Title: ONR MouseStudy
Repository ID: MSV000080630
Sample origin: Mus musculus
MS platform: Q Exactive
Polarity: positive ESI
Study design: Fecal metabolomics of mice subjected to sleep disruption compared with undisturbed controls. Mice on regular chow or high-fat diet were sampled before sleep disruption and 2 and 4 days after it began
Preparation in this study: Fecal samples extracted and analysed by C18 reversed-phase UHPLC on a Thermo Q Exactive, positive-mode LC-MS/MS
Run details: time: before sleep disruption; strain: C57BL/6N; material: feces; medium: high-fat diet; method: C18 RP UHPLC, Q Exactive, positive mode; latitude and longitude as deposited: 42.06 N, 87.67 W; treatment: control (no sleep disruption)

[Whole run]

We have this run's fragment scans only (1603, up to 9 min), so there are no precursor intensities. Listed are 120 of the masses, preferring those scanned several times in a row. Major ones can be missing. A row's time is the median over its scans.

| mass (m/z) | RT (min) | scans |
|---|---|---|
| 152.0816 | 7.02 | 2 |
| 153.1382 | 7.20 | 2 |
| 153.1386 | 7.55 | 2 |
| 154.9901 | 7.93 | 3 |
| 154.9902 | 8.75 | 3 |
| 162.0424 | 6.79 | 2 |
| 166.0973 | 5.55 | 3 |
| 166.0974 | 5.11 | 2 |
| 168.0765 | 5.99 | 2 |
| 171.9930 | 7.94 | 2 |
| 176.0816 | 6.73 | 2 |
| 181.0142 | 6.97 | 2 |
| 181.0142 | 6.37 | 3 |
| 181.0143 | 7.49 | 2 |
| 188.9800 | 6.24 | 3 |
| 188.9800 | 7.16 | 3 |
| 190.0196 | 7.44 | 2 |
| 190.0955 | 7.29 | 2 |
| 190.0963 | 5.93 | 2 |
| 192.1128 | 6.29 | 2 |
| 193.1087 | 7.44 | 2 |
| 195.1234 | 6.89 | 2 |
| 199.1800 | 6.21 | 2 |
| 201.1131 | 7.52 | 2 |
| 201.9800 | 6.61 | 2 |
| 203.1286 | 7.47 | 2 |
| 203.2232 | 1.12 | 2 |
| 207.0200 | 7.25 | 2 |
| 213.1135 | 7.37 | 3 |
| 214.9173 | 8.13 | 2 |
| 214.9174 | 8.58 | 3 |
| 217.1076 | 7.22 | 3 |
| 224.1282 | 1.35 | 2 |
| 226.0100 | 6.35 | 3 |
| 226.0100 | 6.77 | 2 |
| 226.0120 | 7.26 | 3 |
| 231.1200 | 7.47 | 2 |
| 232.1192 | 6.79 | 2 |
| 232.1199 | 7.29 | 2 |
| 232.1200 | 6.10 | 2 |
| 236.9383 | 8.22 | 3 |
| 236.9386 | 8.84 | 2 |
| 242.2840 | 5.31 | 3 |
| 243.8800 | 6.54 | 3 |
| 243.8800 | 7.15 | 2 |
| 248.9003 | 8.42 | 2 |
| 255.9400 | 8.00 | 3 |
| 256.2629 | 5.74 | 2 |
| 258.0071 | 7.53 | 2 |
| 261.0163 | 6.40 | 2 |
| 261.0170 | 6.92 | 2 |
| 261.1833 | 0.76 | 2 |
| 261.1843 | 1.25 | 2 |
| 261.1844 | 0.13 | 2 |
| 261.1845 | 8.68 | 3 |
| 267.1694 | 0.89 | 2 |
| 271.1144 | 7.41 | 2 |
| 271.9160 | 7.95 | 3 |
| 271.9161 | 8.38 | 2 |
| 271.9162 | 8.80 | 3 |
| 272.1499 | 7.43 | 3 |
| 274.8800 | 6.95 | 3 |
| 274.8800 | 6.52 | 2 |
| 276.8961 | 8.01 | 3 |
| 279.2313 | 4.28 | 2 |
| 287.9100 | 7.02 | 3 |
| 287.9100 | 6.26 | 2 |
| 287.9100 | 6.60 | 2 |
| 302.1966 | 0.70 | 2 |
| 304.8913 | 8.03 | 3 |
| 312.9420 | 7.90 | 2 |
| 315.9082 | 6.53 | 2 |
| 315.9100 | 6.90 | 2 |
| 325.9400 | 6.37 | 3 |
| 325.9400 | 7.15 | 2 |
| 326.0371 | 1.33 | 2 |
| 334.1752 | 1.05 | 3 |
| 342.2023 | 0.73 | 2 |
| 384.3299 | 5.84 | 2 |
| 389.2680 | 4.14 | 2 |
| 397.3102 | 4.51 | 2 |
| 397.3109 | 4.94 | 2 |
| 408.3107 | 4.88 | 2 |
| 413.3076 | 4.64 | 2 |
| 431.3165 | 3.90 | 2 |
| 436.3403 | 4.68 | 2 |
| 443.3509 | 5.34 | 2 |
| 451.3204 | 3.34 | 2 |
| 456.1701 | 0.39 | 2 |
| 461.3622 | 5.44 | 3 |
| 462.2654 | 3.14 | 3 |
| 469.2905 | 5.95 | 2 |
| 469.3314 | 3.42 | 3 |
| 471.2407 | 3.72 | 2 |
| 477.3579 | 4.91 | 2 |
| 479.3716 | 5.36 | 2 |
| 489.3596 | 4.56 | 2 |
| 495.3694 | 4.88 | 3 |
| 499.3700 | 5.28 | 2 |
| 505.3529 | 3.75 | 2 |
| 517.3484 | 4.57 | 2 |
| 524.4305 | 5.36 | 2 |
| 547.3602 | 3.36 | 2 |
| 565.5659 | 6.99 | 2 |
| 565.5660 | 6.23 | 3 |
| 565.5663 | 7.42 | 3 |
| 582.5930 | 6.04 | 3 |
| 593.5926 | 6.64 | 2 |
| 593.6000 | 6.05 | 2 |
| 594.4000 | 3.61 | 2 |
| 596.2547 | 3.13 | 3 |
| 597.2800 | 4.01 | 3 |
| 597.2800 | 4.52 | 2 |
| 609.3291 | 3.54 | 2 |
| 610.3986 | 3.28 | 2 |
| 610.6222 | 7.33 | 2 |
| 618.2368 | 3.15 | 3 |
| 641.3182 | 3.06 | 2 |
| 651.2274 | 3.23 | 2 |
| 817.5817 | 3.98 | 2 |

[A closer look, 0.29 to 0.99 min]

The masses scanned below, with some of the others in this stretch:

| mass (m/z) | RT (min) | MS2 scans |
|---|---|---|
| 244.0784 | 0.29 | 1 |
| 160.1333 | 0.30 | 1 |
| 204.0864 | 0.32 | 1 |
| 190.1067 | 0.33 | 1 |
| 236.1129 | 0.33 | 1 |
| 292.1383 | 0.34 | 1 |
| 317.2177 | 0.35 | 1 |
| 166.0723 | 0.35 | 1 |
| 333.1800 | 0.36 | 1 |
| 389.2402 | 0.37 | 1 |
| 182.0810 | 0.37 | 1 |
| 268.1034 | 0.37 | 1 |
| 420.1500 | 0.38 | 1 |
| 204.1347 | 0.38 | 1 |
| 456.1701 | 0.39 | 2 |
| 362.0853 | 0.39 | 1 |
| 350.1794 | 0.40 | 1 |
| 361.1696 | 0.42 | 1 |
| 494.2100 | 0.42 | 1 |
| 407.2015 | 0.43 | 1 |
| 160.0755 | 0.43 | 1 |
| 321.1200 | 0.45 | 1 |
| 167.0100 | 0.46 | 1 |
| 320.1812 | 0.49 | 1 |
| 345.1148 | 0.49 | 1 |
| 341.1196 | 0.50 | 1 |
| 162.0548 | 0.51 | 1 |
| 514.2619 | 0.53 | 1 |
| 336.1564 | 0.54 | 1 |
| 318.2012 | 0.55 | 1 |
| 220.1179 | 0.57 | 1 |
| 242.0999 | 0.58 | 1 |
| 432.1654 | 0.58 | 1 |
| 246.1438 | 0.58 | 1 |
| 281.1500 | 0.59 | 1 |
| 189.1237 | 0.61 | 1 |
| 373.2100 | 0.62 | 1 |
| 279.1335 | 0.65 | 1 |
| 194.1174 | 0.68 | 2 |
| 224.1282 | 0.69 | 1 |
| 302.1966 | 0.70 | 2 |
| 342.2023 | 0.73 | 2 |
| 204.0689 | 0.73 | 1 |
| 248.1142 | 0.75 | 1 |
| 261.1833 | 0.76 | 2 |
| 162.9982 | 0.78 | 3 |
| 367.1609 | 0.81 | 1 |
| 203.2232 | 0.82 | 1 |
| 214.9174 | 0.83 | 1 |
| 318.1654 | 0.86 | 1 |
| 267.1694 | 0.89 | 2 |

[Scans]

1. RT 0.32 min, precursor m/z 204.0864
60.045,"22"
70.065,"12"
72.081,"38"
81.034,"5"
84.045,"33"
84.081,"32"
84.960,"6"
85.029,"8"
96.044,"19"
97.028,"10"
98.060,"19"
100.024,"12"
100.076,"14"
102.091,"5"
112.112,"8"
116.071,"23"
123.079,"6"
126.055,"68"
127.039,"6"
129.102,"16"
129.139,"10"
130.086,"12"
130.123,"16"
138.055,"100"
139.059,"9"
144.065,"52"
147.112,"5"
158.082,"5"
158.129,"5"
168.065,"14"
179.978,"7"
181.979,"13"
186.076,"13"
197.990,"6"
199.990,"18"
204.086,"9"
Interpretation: Composition C8H14NO5+; not identified further. Class: Organooxygen compounds. May be an in-source fragment.
Fragment ions: 204.086 = C8H14NO5+ (precursor) | 186.076 = C8H12NO4+ (loss of H2O) | 168.065 = C8H10NO3+ (loss of 2 H2O) | 158.082 = C7H12NO3+ (loss of CH2O2) | 144.065 = C6H10NO3+ (loss of C2H4O2) | 138.055 = C7H8NO2+ | 130.086 = C6H12NO2+ (loss of C2H2O3) | 127.039 = C6H7O3+ (loss of C2H7NO2) | 126.055 = C6H8NO2+ (loss of C2H6O3) | 116.071 = C5H10NO2+ (loss of C3H4O3) | 102.091 = C5H12NO+ | 100.076 = C5H10NO+ | 98.060 = C5H8NO+ | 97.028 = C5H5O2+ | 96.044 = C5H6NO+ | 85.029 = C4H5O2+ | 84.081 = C5H10N+ | 84.045 = C4H6NO+ | 81.034 = C5H5O+ | 72.081 = C4H10N+ | 70.065 = C4H8N+ | 60.045 = C2H6NO+

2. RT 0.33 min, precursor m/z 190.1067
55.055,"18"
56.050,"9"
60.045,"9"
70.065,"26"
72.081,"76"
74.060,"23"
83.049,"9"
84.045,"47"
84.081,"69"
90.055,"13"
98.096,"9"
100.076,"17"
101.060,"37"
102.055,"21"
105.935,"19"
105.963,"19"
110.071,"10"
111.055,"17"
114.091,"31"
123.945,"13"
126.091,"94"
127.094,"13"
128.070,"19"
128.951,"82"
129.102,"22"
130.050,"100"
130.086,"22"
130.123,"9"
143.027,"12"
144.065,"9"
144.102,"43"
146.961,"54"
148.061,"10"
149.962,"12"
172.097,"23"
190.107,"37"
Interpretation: Composition C8H16NO4+; not identified further.
Fragment ions: 190.107 = C8H16NO4+ (precursor) | 172.097 = C8H14NO3+ (loss of H2O) | 148.061 = C5H10NO4+ (loss of C3H6) | 144.102 = C7H14NO2+ (loss of CH2O2) | 144.065 = C6H10NO3+ (loss of C2H6O) | 130.086 = C6H12NO2+ (loss of C2H4O2) | 130.050 = C5H8NO3+ (loss of C3H8O) | 128.070 = C6H10NO2+ (loss of C2H6O2) | 126.091 = C7H12NO+ (loss of CH2O2 + H2O) | 114.091 = C6H12NO+ (loss of C2H4O3) | 102.055 = C4H8NO2+ (loss of C4H8O2) | 101.060 = C5H9O2+ (loss of C3H7NO2) | 100.076 = C5H10NO+ (loss of C3H6O3) | 98.096 = C6H12N+ (loss of C2H4O4) | 90.055 = C3H8NO2+ | 84.081 = C5H10N+ | 84.045 = C4H6NO+ | 83.049 = C5H7O+ | 74.060 = C3H8NO+ | 72.081 = C4H10N+ | 70.065 = C4H8N+ | 60.045 = C2H6NO+ | 56.050 = C3H6N+ | 55.055 = C4H7+

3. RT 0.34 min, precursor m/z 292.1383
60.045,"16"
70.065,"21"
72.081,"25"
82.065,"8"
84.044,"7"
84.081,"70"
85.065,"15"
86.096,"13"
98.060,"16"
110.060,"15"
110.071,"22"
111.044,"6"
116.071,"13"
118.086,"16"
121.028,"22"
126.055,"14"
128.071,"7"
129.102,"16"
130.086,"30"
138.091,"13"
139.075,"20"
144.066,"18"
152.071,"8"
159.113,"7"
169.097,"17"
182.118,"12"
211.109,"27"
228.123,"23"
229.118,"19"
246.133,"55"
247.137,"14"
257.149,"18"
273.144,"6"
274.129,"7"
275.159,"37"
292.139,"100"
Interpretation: Best ion formula, uncertain: C12H22NO7+. A better scan would help confirm this.
Fragment ions: 292.139 = C12H22NO7+ (precursor) | 274.129 = C12H20NO6+ (loss of H2O) | 246.133 = C11H20NO5+ (loss of CH2O2) | 228.123 = C11H18NO4+ (loss of CH2O2 + H2O) | 182.118 = C10H16NO2+ | 152.071 = C8H10NO2+ | 144.066 = C6H10NO3+ | 139.075 = C8H11O2+ | 138.091 = C8H12NO+ | 130.086 = C6H12NO2+ | 128.071 = C6H10NO2+ | 126.055 = C6H8NO2+ | 121.028 = C7H5O2+ | 118.086 = C5H12NO2+ | 116.071 = C5H10NO2+ | 111.044 = C6H7O2+ | 110.060 = C6H8NO+ | 98.060 = C5H8NO+ | 86.096 = C5H12N+ | 85.065 = C5H9O+ | 84.081 = C5H10N+ | 84.044 = C4H6NO+ | 82.065 = C5H8N+ | 72.081 = C4H10N+ | 70.065 = C4H8N+ | 60.045 = C2H6NO+

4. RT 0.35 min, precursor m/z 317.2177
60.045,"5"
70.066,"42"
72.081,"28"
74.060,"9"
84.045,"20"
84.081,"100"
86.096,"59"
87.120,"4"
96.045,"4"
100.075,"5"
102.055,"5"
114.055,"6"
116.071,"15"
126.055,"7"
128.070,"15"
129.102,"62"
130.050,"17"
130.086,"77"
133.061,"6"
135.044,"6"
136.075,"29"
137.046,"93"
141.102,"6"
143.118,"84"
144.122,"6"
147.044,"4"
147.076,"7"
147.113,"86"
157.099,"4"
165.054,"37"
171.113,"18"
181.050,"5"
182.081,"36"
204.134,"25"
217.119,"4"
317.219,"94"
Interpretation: Ion C14H29N4O4+, likely [M+H]+ of C14H28N4O4; structure open.
Fragment ions: 317.219 = C14H29N4O4+ (precursor) | 217.119 = C9H17N2O4+ | 204.134 = C8H18N3O3+ | 171.113 = C8H15N2O2+ | 165.054 = C9H9O3+ | 147.113 = C6H15N2O2+ | 147.076 = C5H11N2O3+ | 147.044 = C9H7O2+ | 143.118 = C7H15N2O+ | 141.102 = C7H13N2O+ | 137.046 = C5H5N4O+ | 136.075 = C8H10NO+ | 135.044 = C8H7O2+ | 133.061 = C4H9N2O3+ | 130.086 = C6H12NO2+ | 130.050 = C5H8NO3+ | 129.102 = C6H13N2O+ | 128.070 = C6H10NO2+ | 126.055 = C6H8NO2+ | 116.071 = C5H10NO2+ | 114.055 = C5H8NO2+ | 102.055 = C4H8NO2+ | 100.075 = C5H10NO+ | 96.045 = C5H6NO+ | 86.096 = C5H12N+ | 84.081 = C5H10N+ | 84.045 = C4H6NO+ | 74.060 = C3H8NO+ | 72.081 = C4H10N+ | 70.066 = C4H8N+ | 60.045 = C2H6NO+
Chance of each structure for C14H28N4O4 [M+H]+: glycylisoleucyllysine, CCC(C)C(NC(=O)CN)C(=O)NC(CCCCN)C(=O)O: 6% | leucylglycyllysine, CC(C)CC(N)C(=O)NCC(=O)NC(CCCCN)C(=O)O: 3% | isoleucylglycyllysine, CCC(C)C(N)C(=O)NCC(=O)NC(CCCCN)C(=O)O: 3% | none of these: 88%

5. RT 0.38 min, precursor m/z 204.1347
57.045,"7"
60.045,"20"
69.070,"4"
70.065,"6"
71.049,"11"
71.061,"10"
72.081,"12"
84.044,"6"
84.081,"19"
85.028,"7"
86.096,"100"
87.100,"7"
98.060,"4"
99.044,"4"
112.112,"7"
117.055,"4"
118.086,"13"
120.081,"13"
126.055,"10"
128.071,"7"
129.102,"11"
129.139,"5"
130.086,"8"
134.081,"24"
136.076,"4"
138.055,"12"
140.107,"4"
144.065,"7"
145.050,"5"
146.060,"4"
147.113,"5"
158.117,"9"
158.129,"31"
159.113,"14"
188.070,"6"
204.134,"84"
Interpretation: Ion C8H18N3O3+, likely [M+H]+ of C8H17N3O3; structure open.
Fragment ions: 204.134 = C8H18N3O3+ (precursor) | 159.113 = C7H15N2O2+ (loss of CH3NO) | 158.129 = C7H16N3O+ (loss of CH2O2) | 147.113 = C6H15N2O2+ (loss of C2H3NO) | 144.065 = C6H10NO3+ (loss of C2H8N2) | 134.081 = C5H12NO3+ (loss of C3H6N2) | 130.086 = C6H12NO2+ (loss of C2H6N2O) | 129.139 = C7H17N2+ (loss of CHNO3) | 129.102 = C6H13N2O+ (loss of C2H5NO2) | 128.071 = C6H10NO2+ (loss of C2H8N2O) | 126.055 = C6H8NO2+ | 118.086 = C5H12NO2+ (loss of C3H6N2O) | 112.112 = C7H14N+ (loss of CH4N2O3) | 86.096 = C5H12N+ | 85.028 = C4H5O2+ | 84.081 = C5H10N+ | 84.044 = C4H6NO+ | 72.081 = C4H10N+ | 71.061 = C3H7N2+ | 71.049 = C4H7O+ | 70.065 = C4H8N+ | 60.045 = C2H6NO+ | 57.045 = C2H5N2+

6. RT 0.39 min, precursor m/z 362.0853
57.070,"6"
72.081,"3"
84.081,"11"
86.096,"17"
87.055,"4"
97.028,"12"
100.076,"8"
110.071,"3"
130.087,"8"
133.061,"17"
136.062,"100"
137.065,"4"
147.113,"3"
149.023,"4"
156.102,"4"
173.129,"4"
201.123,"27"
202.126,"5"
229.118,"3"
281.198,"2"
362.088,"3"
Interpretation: Ion C11H17N5O7P+, likely [M+H]+ of C11H16N5O7P; structure open.
Fragment ions: 362.088 = C11H17N5O7P+ (precursor) | 201.123 = C9H17N2O3+ | 173.129 = C8H17N2O2+ | 149.023 = C8H5O3+ | 136.062 = C5H6N5+ | 133.061 = C4H9N2O3+ | 130.087 = C6H12NO2+ | 100.076 = C5H10NO+ | 97.028 = C5H5O2+ | 87.055 = C3H7N2O+ | 86.096 = C5H12N+ | 84.081 = C5H10N+ | 57.070 = C4H9+
Chance of each structure for C11H16N5O7P [M+H]+: COP(=O)(O)OCC1OC(n2cnc3c(N)ncnc32)C(O)C1O: 18% | 2'-O-methyladenosine 5'-monophosphate, COC1C(O)C(COP(=O)(O)O)OC1n1cnc2c(N)ncnc21: 6% | none of these: 76%

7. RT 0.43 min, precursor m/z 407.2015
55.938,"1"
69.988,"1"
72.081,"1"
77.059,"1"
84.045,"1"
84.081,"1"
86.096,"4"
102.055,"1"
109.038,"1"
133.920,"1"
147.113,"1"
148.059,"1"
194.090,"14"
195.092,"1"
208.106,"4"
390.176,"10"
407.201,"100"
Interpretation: Ion C16H28N6NaO5+, likely [M+Na]+ of C16H28N6O5; structure open.
Fragment ions: 407.201 = C16H28N6NaO5+ (precursor) | 390.176 = C16H25N5NaO5+ (loss of NH3) | 208.106 = C8H15N3NaO2+ | 194.090 = C7H13N3NaO2+ | 147.113 = C6H15N2O2+ | 109.038 = C3H6N2NaO+ | 102.055 = C4H8NO2+ | 86.096 = C5H12N+ | 84.081 = C5H10N+ | 84.045 = C4H6NO+ | 77.059 = C3H9O2+ | 72.081 = C4H10N+

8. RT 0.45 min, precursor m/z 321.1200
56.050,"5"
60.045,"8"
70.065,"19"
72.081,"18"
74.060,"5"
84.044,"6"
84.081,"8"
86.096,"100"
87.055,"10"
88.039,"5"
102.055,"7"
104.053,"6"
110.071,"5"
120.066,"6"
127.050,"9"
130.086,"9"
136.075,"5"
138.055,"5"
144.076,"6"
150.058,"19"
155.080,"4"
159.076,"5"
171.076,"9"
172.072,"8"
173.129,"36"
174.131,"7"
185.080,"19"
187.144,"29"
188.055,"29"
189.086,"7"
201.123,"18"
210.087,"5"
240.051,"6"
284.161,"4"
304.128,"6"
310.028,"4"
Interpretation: Small ions: 144.076 C5H10N3O2+, 127.050 C5H7N2O2+, 120.066 C4H10NO3+, 102.055 C4H8NO2+, 88.039 C3H6NO2+, 87.055 C3H7N2O+, 86.096 C5H12N+, 84.081 C5H10N+, 84.044 C4H6NO+, 72.081 C4H10N+, 70.065 C4H8N+, 60.045 C2H6NO+, 56.050 C3H6N+. Possible markers: 86.096 (leucine or isoleucine immonium), 70.065 (proline immonium).

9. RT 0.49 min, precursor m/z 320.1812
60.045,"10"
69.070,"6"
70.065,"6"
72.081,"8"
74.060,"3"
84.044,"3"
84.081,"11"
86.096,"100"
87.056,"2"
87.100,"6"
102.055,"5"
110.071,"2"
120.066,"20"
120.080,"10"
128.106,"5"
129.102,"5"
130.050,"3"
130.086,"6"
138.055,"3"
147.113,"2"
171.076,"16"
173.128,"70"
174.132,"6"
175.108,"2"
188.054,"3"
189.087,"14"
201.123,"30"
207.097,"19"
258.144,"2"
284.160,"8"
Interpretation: Ion C13H26N3O6+, likely [M+H]+ of C13H25N3O6; structure open.
Fragment ions: 284.160 = C13H22N3O4+ (loss of 2 H2O) | 207.097 = C7H15N2O5+ | 201.123 = C9H17N2O3+ | 189.087 = C7H13N2O4+ | 173.128 = C8H17N2O2+ | 171.076 = C7H11N2O3+ | 130.086 = C6H12NO2+ | 129.102 = C6H13N2O+ | 128.106 = C7H14NO+ | 120.080 = C8H10N+ | 120.066 = C4H10NO3+ | 102.055 = C4H8NO2+ | 86.096 = C5H12N+ | 84.081 = C5H10N+ | 72.081 = C4H10N+ | 70.065 = C4H8N+ | 69.070 = C5H9+ | 60.045 = C2H6NO+
Chance of each structure for C13H25N3O6 [M+H]+: Leu-Ser-Thr, CC(C)CC(N)C(=O)NC(CO)C(=O)NC(C(=O)O)C(C)O: 21% | Ile-Ser-Thr, CCC(C)C(N)C(=O)NC(CO)C(=O)NC(C(=O)O)C(C)O: 4% | none of these: 75%

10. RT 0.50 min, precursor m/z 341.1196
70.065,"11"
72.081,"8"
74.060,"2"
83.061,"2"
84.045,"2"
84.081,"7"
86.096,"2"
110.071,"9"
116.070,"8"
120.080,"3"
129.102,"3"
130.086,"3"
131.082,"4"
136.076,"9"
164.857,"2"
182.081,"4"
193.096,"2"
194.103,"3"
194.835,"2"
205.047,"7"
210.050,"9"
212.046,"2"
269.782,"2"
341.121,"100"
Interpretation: Ranked ion formulas (unconfirmed): C12H17N6O6+, score 0.10. Small ions: 120.080 C8H10N+, 116.070 C5H10NO2+, 86.096 C5H12N+, 84.081 C5H10N+, 84.045 C4H6NO+, 83.061 C4H7N2+, 74.060 C3H8NO+, 72.081 C4H10N+, 70.065 C4H8N+. Possible markers: 120.080 (phenylalanine immonium), 86.096 (leucine or isoleucine immonium), 84.081 (lysine or pipecolate immonium).

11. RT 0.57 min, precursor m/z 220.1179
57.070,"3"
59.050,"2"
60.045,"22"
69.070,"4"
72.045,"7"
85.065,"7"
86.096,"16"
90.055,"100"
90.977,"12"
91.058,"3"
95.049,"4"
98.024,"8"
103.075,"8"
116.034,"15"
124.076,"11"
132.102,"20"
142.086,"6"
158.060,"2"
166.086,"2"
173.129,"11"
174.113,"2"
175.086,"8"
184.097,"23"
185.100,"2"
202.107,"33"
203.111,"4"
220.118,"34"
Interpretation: Tentative: pantothenic acid (C9H17NO5, [M+H]+), CC(C)(CO)C(O)C(=O)NCCC(=O)O, or a close isomer.
Fragment ions: 220.118 = C9H18NO5+ (precursor) | 202.107 = C9H16NO4+ (loss of H2O) | 184.097 = C9H14NO3+ (loss of 2 H2O) | 174.113 = C8H16NO3+ (loss of CH2O2) | 166.086 = C9H12NO2+ (loss of 3 H2O) | 142.086 = C7H12NO2+ (loss of C2H6O3) | 124.076 = C7H10NO+ | 116.034 = C4H6NO3+ | 103.075 = C5H11O2+ | 98.024 = C4H4NO2+ | 95.049 = C6H7O+ | 90.055 = C3H8NO2+ | 86.096 = C5H12N+ | 85.065 = C5H9O+ | 72.045 = C3H6NO+ | 69.070 = C5H9+ | 59.050 = C3H7O+ | 57.070 = C4H9+

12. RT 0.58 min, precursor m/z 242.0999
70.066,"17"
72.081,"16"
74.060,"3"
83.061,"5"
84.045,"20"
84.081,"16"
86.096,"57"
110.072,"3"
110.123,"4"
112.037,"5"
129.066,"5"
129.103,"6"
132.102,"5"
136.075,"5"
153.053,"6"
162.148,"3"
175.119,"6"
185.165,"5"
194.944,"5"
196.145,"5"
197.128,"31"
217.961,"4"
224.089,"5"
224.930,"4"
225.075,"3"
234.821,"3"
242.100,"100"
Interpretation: Appears at about the same time as scan 11, and together they fit one molecule, C9H17NO5, as [M+H]+ there and [M+Na]+ here. The ion is then C9H17NNaO5+.
Fragment ions: 242.100 = C9H17NNaO5+ (precursor) | 224.089 = C9H15NNaO4+ (loss of H2O) | 153.053 = C6H10NaO3+ (loss of C3H7NO2) | 136.075 = C8H10NO+ | 132.102 = C6H14NO2+ | 112.037 = C3H7NNaO2+ | 86.096 = C5H12N+ | 84.081 = C5H10N+ | 84.045 = C4H6NO+ | 74.060 = C3H8NO+ | 72.081 = C4H10N+ | 70.066 = C4H8N+
Chance of each structure for C9H17NO5 [M+Na]+: pantothenic acid, CC(C)(CO)C(O)C(=O)NCCC(=O)O: 17% | none of these: 83%

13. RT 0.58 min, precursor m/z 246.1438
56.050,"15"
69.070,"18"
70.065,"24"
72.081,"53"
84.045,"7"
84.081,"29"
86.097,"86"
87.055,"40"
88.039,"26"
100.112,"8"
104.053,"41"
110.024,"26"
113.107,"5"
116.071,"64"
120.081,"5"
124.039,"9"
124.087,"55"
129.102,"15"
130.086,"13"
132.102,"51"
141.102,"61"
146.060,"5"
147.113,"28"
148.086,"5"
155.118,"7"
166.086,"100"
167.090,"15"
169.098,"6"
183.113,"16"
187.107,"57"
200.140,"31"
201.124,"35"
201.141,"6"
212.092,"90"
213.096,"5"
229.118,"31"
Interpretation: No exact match. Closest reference: aspartylleucine, CC(C)CC(NC(=O)C(N)CC(=O)O)C(=O)O ([M+H]+ 247.1288), shifted by -0.9840 (+HN -O). 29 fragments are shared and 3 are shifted. That gives C10H19N3O4 ([M+H]+). The scaffold is a hypothesis.
Fragment ions: 229.118 = C10H17N2O4+ (loss of NH3) | 201.124 = C9H17N2O3+ (loss of CH3NO) | 200.140 = C9H18N3O2+ (loss of CH2O2) | 187.107 = C8H15N2O3+ (loss of C2H5NO) | 183.113 = C9H15N2O2+ (loss of CH5NO2) | 169.098 = C8H13N2O2+ (loss of C2H7NO2) | 166.086 = C9H12NO2+ | 155.118 = C8H15N2O+ (loss of C2H5NO3) | 141.102 = C7H13N2O+ | 132.102 = C6H14NO2+ | 129.102 = C6H13N2O+ | 124.039 = C6H6NO2+ | 120.081 = C8H10N+ | 116.071 = C5H10NO2+ | 113.107 = C6H13N2+ | 110.024 = C5H4NO2+ | 88.039 = C3H6NO2+ | 87.055 = C3H7N2O+ | 86.097 = C5H12N+ | 84.081 = C5H10N+ | 84.045 = C4H6NO+ | 72.081 = C4H10N+ | 70.065 = C4H8N+ | 69.070 = C5H9+ | 56.050 = C3H6N+

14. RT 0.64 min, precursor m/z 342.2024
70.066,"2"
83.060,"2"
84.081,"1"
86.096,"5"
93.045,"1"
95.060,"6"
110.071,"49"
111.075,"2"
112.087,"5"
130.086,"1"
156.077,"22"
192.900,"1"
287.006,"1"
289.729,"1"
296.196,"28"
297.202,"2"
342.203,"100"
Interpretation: Ion C16H28N3O5+, likely [M+H]+ of C16H27N3O5; structure open.
Fragment ions: 342.203 = C16H28N3O5+ (precursor) | 296.196 = C15H26N3O3+ (loss of CH2O2) | 156.077 = C6H10N3O2+ | 112.087 = C5H10N3+ | 110.071 = C5H8N3+ | 95.060 = C5H7N2+ | 86.096 = C5H12N+ | 83.060 = C4H7N2+ | 70.066 = C4H8N+
Chance of each structure for C16H27N3O5 [M+H]+: O=C(CC(O)CCCCCCCO)NC(Cc1cnc[nH]1)C(=O)O (in silico): 16% | none of these: 84%

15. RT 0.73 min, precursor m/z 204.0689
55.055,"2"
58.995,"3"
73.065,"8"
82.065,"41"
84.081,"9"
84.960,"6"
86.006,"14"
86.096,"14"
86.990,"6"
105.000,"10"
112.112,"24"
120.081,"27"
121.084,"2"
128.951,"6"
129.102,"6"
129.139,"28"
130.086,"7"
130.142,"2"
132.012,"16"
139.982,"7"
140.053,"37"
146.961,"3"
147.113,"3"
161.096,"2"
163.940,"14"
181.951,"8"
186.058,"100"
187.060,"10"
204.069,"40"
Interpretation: Best ion formula, uncertain: C8H14NO3S+. The call may need more than this one scan.
Fragment ions: 204.069 = C8H14NO3S+ (precursor) | 186.058 = C8H12NO2S+ (loss of H2O) | 140.053 = C7H10NS+ (loss of CH2O2 + H2O) | 132.012 = C4H6NO2S+ (loss of C4H8O) | 130.086 = C6H12NO2+ (loss of C2H2OS) | 120.081 = C8H10N+ | 112.112 = C7H14N+ (loss of CO3S) | 105.000 = C3H5O2S+ (loss of C5H9NO) | 86.990 = C3H3OS+ | 86.096 = C5H12N+ | 86.006 = C3H4NS+ | 84.081 = C5H10N+ | 82.065 = C5H8N+ | 73.065 = C4H9O+

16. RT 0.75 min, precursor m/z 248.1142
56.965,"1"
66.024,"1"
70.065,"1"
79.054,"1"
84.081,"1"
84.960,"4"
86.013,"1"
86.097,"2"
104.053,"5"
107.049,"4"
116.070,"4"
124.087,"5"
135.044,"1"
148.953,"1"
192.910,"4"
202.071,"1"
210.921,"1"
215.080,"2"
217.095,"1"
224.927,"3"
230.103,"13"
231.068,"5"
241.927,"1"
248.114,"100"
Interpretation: Best ion formula, uncertain: C11H14N5O2+. A better scan would help confirm this.
Fragment ions: 248.114 = C11H14N5O2+ (precursor) | 230.103 = C11H12N5O+ (loss of H2O) | 215.080 = C10H9N5O+• | 202.071 = C9H8N5O+ (loss of C2H6O) | 135.044 = C8H7O2+ | 124.087 = C6H10N3+ | 116.070 = C5H10NO2+ | 107.049 = C7H7O+ | 84.081 = C5H10N+ | 79.054 = C6H7+ | 70.065 = C4H8N+

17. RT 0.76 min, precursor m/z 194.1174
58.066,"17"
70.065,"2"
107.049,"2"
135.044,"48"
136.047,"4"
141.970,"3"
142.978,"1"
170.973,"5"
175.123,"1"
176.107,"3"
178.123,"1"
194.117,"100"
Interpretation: Ion C11H16NO2+, likely [M]+ of C11H16NO2; structure open.
Fragment ions: 194.117 = C11H16NO2+ (precursor) | 176.107 = C11H14NO+ (loss of H2O) | 135.044 = C8H7O2+ (loss of C3H9N) | 107.049 = C7H7O+ (loss of C4H9NO) | 70.065 = C4H8N+ | 58.066 = C3H8N+
Chance of each structure for C11H16NO2 [M]+: (4-carboxyphenyl)methyl-trimethylazanium, C[N+](C)(C)Cc1ccc(C(=O)O)cc1: 55% | (3-carboxyphenyl)methyl-trimethylazanium, C[N+](C)(C)Cc1cccc(C(=O)O)c1: 6% | none of these: 39%

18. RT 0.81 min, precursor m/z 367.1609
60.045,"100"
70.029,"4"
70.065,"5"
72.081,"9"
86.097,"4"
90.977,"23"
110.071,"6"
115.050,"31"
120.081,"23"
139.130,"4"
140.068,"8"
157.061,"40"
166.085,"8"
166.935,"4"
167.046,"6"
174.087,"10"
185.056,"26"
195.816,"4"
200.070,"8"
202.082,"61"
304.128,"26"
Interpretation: Tentatively Ser-Asn-Phe, NC(=O)CC(NC(=O)C(N)CO)C(=O)NC(Cc1ccccc1)C(=O)O or a related isomer (C16H22N4O6, [M+H]+). Class: Polypeptides.
Fragment ions: 304.128 = C15H18N3O4+ (loss of CH5NO2) | 202.082 = C7H12N3O4+ | 200.070 = C12H10NO2+ | 185.056 = C7H9N2O4+ | 174.087 = C6H12N3O3+ | 167.046 = C7H7N2O3+ | 157.061 = C6H9N2O3+ | 120.081 = C8H10N+ | 115.050 = C4H7N2O2+ | 110.071 = C5H8N3+ | 86.097 = C5H12N+ | 72.081 = C4H10N+ | 70.065 = C4H8N+ | 60.045 = C2H6NO+

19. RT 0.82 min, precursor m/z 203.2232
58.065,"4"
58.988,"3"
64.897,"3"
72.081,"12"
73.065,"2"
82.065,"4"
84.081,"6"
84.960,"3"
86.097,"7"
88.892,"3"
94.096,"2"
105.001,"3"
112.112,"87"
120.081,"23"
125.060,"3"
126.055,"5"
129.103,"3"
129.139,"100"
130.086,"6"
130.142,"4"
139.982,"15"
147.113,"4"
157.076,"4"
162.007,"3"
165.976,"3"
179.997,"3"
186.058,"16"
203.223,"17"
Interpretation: Composition C10H27N4+; not identified further. A better scan would help confirm this. Some main peaks are unassigned, so the spectrum may be mixed.

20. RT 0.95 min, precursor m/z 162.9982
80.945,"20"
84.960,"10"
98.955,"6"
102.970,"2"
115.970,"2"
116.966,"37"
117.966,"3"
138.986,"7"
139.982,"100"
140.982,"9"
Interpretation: Reads as inorganic or metal-containing ion.

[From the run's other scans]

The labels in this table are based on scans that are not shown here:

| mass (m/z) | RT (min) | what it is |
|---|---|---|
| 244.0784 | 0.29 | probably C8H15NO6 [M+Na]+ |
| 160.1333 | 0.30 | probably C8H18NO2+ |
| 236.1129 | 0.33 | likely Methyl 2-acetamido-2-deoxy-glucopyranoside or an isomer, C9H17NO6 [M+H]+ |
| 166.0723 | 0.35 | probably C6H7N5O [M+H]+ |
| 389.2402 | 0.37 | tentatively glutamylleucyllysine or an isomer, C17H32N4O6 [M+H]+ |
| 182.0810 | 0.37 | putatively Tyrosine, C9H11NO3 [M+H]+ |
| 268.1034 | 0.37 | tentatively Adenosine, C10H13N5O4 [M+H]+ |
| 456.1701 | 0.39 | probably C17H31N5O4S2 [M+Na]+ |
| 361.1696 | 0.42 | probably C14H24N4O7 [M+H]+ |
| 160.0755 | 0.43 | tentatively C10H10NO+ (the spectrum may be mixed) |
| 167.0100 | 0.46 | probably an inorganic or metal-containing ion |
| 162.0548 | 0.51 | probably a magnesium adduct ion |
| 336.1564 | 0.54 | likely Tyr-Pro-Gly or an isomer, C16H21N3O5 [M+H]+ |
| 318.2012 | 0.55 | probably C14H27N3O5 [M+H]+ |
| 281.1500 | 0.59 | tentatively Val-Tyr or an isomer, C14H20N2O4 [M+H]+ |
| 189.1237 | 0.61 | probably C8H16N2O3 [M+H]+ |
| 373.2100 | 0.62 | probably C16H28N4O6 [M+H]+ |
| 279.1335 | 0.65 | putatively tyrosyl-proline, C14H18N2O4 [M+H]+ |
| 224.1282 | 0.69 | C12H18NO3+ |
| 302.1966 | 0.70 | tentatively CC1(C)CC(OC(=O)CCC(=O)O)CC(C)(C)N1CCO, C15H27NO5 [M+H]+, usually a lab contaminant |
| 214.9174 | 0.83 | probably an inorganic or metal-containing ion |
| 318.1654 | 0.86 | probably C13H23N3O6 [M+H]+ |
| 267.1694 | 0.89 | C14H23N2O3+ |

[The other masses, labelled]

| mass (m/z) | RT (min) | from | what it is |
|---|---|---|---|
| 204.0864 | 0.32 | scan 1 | C8H14NO5+ |
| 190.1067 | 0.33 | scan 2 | C8H16NO4+ |
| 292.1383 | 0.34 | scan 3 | tentatively C12H22NO7+ |
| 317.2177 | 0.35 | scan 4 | probably C14H28N4O4 [M+H]+ |
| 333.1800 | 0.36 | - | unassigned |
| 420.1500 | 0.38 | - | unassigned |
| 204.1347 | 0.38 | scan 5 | probably C8H17N3O3 [M+H]+ |
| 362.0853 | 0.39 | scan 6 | probably C11H16N5O7P [M+H]+ |
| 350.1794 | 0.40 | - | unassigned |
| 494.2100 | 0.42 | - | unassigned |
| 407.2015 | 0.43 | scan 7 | probably C16H28N6O5 [M+Na]+ |
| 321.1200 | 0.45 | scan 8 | unassigned |
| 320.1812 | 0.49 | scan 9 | probably C13H25N3O6 [M+H]+ |
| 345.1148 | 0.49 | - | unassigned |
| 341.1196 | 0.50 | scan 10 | unassigned |
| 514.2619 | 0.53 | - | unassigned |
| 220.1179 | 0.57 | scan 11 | tentatively pantothenic acid or an isomer, C9H17NO5 [M+H]+ |
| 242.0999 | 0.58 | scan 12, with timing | probably [M+Na]+ of the molecule that gives 220.1179 (tentatively pantothenic acid or an isomer) |
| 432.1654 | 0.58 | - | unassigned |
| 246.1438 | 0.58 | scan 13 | probably C10H19N3O4 [M+H]+ |
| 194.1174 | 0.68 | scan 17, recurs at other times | probably C11H16NO2 [M]+ (perhaps background, or a peak's tail) |
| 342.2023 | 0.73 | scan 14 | probably C16H27N3O5 [M+H]+ |
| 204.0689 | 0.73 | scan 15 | tentatively C8H14NO3S+ |
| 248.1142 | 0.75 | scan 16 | tentatively C11H14N5O2+ |
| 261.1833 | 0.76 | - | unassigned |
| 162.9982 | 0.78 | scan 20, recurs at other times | probably an inorganic or metal-containing ion (perhaps background, or a peak's tail) |
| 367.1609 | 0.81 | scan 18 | tentatively Ser-Asn-Phe or an isomer, C16H22N4O6 [M+H]+ |
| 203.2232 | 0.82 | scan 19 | probably C10H27N4+ (the spectrum may be mixed) |

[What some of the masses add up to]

- At 0.57 min, 2 masses probably come from one molecule, tentatively pantothenic acid or an isomer (C9H17NO5): 220.1179 [M+H]+ and 242.0999 [M+Na]+.